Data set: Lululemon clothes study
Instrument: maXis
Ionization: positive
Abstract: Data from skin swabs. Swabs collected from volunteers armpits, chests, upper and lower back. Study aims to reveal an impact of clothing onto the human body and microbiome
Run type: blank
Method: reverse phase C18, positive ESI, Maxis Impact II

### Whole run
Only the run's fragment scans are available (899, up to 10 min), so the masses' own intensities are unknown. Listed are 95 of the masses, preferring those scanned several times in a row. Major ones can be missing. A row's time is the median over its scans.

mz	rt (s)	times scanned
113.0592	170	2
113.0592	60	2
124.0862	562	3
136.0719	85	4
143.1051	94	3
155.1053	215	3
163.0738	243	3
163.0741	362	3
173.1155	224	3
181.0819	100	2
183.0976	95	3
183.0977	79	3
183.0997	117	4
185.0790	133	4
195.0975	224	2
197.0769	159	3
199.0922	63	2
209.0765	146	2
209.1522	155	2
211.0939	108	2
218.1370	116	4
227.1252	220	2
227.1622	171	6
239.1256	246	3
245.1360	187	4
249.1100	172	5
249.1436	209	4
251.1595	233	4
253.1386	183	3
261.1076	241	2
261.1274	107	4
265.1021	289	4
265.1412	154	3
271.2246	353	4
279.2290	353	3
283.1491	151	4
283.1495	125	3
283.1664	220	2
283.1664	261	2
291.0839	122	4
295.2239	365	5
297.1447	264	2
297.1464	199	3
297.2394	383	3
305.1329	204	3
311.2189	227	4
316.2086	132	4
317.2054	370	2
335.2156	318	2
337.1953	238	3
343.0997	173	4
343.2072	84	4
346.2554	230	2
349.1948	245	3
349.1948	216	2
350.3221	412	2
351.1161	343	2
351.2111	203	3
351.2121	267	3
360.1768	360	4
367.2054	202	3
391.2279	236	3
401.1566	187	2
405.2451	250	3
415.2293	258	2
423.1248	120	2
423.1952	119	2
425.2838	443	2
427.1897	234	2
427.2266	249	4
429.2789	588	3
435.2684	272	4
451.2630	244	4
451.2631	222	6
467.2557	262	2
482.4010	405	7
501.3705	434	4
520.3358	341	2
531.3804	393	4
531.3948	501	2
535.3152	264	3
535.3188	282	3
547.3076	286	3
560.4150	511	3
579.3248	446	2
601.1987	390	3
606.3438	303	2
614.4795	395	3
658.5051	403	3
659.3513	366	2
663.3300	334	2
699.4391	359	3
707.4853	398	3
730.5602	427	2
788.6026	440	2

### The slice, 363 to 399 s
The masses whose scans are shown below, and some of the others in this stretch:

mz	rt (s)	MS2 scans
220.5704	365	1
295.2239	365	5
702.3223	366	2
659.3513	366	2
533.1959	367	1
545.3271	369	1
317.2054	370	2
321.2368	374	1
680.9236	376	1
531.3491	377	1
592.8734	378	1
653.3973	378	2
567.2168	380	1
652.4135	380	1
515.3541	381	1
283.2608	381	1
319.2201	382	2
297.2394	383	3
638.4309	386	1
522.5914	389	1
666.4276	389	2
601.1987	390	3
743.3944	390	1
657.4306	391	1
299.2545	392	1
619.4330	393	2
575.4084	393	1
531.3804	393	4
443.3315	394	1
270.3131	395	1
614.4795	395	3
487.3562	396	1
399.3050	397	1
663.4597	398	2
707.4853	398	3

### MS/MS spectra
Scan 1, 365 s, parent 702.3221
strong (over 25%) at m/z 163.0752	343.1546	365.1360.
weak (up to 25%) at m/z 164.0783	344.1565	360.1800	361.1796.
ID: Best ion formula, uncertain: C40H48NO10+. This ion alone may not settle the call. Confidence 0.76.
Peak formulas, by exact mass: 163.0752: C10H11O2+; 343.1546: C20H23O5+; 360.1800: C20H26NO5+; 361.1796: C24H25O3+

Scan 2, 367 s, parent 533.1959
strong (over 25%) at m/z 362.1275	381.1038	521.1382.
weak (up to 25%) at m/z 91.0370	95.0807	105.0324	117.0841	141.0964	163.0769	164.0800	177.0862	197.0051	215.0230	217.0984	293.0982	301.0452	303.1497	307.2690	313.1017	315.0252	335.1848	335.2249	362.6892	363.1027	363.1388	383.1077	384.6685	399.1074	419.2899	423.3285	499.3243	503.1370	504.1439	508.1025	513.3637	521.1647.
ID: Formula candidates: C22H33N2O13+, score 0.08. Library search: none.

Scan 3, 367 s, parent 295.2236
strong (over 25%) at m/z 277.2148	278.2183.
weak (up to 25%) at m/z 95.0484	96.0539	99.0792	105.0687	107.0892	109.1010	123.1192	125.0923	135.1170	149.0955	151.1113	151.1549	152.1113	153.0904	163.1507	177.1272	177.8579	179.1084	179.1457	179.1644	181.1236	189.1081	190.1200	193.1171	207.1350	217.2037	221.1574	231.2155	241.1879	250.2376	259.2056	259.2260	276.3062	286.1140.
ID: Best ion formula, uncertain: C18H31O3+. Confidence 0.84.
Peak formulas, by exact mass: 95.0484: C6H7O+; 99.0792: C6H11O+; 105.0687: C8H9+; 109.1010: C8H13+; 135.1170: C10H15+; 149.0955: C10H13O+; 151.1113: C10H15O+; 153.0904: C9H13O2+; 177.1272: C12H17O+; 179.1084: C11H15O2+; 181.1236: C11H17O2+; 259.2056: C18H27O+; 277.2148: C18H29O2+

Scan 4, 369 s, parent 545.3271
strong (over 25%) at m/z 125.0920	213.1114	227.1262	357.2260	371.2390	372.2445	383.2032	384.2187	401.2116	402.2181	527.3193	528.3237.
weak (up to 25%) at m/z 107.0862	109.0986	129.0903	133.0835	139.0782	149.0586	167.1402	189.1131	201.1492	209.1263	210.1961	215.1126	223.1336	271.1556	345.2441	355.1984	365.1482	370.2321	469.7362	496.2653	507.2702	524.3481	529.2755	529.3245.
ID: Neutral losses: H2O to 527.3193. Low-mass fragments fit 107.0862 C8H11+. Formula: undetermined. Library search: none.

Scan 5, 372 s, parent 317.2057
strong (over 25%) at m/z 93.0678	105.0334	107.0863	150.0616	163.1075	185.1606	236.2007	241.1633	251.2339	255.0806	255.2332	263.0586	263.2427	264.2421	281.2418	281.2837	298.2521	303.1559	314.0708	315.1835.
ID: Ion formula C18H30NaO3+; adduct and structure open. This ion alone may not settle the call. Much of the strong signal is not assigned to this ion.

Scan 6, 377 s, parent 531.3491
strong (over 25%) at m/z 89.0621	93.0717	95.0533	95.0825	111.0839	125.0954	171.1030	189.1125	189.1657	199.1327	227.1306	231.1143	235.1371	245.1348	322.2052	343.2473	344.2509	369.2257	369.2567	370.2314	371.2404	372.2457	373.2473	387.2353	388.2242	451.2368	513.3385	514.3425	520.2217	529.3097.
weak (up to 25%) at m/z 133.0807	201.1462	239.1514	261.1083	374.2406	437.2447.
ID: Neutral losses: H2O to 513.3385. Low-mass fragments fit 93.0717 C7H9+. Formula: undetermined. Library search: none.

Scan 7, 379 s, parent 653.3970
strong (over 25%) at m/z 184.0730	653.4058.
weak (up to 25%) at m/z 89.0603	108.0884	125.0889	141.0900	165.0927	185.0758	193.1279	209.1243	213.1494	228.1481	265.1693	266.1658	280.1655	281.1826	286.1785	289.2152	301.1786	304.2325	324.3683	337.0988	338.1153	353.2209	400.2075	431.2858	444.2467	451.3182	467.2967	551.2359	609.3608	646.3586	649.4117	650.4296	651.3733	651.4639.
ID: Low-mass fragments fit 89.0603 C4H9O2+. Formula: undetermined. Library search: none.

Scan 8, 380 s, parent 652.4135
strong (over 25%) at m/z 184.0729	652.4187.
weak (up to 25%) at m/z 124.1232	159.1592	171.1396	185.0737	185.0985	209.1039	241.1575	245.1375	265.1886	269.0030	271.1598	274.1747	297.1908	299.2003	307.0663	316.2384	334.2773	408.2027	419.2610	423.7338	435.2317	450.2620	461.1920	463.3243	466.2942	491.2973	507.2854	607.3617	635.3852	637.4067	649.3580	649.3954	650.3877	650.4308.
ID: Neutral losses: NH3 to 635.3852. Low-mass fragments fit 159.1592 C7H19N4+. Formula: undetermined. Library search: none.

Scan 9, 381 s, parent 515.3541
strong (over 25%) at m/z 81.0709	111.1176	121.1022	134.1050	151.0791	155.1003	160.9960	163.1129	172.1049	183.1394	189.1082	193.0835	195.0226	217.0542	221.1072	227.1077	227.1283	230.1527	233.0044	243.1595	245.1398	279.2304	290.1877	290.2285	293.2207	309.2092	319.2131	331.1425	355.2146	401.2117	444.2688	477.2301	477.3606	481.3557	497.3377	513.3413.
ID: Low-mass fragments fit 121.1022 C9H13+, 111.1176 C8H15+, 81.0709 C6H9+. Formula: undetermined. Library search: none.

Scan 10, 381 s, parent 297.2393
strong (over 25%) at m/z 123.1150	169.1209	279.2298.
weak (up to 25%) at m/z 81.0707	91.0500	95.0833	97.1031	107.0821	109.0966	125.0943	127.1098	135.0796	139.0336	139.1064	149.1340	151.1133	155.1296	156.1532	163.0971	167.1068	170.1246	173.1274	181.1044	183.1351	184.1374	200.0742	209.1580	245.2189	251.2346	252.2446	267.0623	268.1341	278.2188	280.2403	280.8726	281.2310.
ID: Ion formula C18H33O3+; adduct and structure open. This scan alone may not settle the call. Confidence 0.98.
Peak formulas, by exact mass: 81.0707: C6H9+; 97.1031: C7H13+; 125.0943: C8H13O+; 135.0796: C9H11O+; 149.1340: C11H17+; 151.1133: C10H15O+; 167.1068: C10H15O2+; 169.1209: C10H17O2+; 251.2346: C17H31O+; 279.2298: C18H31O2+

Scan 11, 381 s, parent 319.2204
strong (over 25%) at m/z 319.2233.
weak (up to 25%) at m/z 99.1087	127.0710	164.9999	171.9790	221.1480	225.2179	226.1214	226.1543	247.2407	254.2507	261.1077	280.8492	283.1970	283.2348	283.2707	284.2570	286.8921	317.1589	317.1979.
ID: Best ion formula, uncertain: C18H32NaO3+. This ion alone may not settle the call.

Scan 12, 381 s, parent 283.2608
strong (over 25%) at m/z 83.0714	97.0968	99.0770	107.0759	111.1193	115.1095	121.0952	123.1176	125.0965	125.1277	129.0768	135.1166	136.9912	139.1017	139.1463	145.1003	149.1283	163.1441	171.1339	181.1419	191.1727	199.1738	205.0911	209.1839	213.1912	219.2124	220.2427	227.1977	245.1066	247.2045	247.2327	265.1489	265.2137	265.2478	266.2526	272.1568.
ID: Best ion formula, uncertain: C18H35O2+. This scan alone may not settle the call. Much of the strong signal is not assigned to this ion.

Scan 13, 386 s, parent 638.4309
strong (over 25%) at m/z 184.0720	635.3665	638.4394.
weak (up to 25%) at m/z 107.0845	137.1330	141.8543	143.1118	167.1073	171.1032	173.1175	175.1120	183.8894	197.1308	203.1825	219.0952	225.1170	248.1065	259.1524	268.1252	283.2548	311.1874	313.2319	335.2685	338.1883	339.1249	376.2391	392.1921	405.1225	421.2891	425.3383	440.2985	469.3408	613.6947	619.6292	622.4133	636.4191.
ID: Best ion formula, uncertain: C32H65NO9P+. This scan alone may not settle the call. Confidence 0.72.
Peak formulas, by exact mass: 107.0845: C8H11+; 137.1330: C10H17+; 167.1073: C10H15O2+; 171.1032: C9H15O3+; 173.1175: C9H17O3+; 175.1120: C12H15O+; 184.0720: C5H15NO4P+; 259.1524: C13H23O5+; 311.1874: C17H27O5+; 335.2685: C18H40O3P+; 622.4133: C31H61NO9P+; 638.4394: precursor

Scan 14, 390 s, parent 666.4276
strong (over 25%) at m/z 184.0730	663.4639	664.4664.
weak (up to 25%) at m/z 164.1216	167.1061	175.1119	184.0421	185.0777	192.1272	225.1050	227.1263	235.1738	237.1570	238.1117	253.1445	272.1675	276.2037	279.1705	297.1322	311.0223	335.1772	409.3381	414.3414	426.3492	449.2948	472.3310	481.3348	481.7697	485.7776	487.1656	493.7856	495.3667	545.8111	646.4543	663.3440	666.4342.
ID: Probably PC 25:1;O2, C33H64NO10P, as [M+H]+. This scan alone may not settle the call. Confidence 0.76.
Peak formulas, by exact mass: 167.1061: C10H15O2+; 175.1119: C12H15O+; 184.0730: C5H15NO4P+; 227.1263: C12H19O4+; 253.1445: C14H21O4+; 272.1675: C17H22NO2+; 279.1705: C13H28O4P+; 297.1322: C15H21O6+; 495.3667: C29H51O6+; 666.4342: precursor

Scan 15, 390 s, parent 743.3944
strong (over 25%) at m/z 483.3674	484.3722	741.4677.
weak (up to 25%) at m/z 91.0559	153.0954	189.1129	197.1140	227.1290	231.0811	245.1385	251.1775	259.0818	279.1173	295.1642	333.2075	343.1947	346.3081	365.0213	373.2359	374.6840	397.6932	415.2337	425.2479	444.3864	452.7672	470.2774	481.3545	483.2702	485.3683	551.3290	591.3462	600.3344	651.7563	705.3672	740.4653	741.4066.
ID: Probably PI 25:1;O2, C34H63O15P, as [M+H]+. This scan alone may not settle the call. Confidence 0.74.
Peak formulas, by exact mass: 91.0559: C7H7+; 189.1129: C9H17O4+; 227.1290: C12H19O4+; 231.0811: C17H11O+; 245.1385: C12H21O5+; 259.0818: C11H15O7+; 333.2075: C20H29O4+; 415.2337: C21H35O8+; 483.2702: C22H44O9P+; 483.3674: C28H51O6+; 485.3683: C31H49O4+; 551.3290: C27H52O9P+

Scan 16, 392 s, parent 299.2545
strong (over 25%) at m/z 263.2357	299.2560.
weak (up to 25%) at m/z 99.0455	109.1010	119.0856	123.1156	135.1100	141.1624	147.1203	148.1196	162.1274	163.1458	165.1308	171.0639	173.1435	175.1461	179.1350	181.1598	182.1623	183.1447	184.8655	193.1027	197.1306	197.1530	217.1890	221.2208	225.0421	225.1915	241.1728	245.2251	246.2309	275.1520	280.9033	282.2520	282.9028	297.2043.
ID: Best ion formula, uncertain: C18H35O3+. This scan alone may not settle the call. Much of the strong signal is not assigned to this ion.

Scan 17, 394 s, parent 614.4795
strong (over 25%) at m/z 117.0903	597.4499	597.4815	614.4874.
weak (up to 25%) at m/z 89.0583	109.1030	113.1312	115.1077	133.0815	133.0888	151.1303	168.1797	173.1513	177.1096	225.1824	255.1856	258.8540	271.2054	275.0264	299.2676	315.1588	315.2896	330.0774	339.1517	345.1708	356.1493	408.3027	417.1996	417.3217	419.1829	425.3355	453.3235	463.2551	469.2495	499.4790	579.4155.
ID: Best ion formula, uncertain: C31H68NO10+. This scan alone may not settle the call.

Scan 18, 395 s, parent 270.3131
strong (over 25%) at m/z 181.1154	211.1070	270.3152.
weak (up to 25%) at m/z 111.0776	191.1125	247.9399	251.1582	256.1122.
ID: Best ion formula, uncertain: C18H40N+. This scan alone may not settle the call. Much of the strong signal is not assigned to this ion.

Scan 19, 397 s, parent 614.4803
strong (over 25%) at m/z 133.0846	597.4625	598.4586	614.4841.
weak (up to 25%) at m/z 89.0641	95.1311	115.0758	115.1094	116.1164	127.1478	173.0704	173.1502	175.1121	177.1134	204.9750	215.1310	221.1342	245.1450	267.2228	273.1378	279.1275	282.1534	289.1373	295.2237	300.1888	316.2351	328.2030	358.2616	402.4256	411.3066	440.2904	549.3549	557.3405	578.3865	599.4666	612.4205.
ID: Ion formula C31H68NO10+; adduct and structure open. This scan alone may not settle the call.

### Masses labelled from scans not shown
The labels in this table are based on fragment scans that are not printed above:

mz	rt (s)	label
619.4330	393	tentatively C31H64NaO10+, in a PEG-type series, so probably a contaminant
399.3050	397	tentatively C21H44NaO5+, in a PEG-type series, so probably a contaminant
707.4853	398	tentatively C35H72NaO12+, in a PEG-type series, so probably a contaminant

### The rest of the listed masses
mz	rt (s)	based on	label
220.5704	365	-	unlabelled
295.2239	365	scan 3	tentatively C18H31O3+
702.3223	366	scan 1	tentatively C40H48NO10+
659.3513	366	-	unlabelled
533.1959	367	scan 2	unlabelled
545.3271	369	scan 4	unlabelled
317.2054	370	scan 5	probably C18H30NaO3+ (the spectrum may be mixed)
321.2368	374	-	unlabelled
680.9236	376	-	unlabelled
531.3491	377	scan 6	unlabelled
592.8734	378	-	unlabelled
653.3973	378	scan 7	unlabelled
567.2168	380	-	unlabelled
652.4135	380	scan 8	unlabelled
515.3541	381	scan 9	unlabelled
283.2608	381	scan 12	tentatively C18H35O2+ (the spectrum may be mixed)
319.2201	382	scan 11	tentatively C18H32NaO3+
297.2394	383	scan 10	probably C18H33O3+
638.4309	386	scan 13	tentatively C32H65NO9P+
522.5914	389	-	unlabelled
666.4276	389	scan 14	likely PC 25:1;O2, C33H64NO10P [M+H]+
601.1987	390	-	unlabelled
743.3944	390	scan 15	likely PI 25:1;O2, C34H63O15P [M+H]+
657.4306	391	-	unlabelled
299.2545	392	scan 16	tentatively C18H35O3+ (the spectrum may be mixed)
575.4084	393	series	likely a PEG-type polymer or detergent, one of a series 44.026 Da apart in neutral mass
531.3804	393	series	likely a PEG-type polymer or detergent, one of a series 44.026 Da apart in neutral mass
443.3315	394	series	likely a PEG-type polymer or detergent, one of a series 44.026 Da apart in neutral mass
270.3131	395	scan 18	tentatively C18H40N+ (the spectrum may be mixed)
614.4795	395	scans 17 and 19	tentatively C31H68NO10+
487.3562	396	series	likely a PEG-type polymer or detergent, one of a series 44.026 Da apart in neutral mass
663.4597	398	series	likely a PEG-type polymer or detergent, one of a series 44.026 Da apart in neutral mass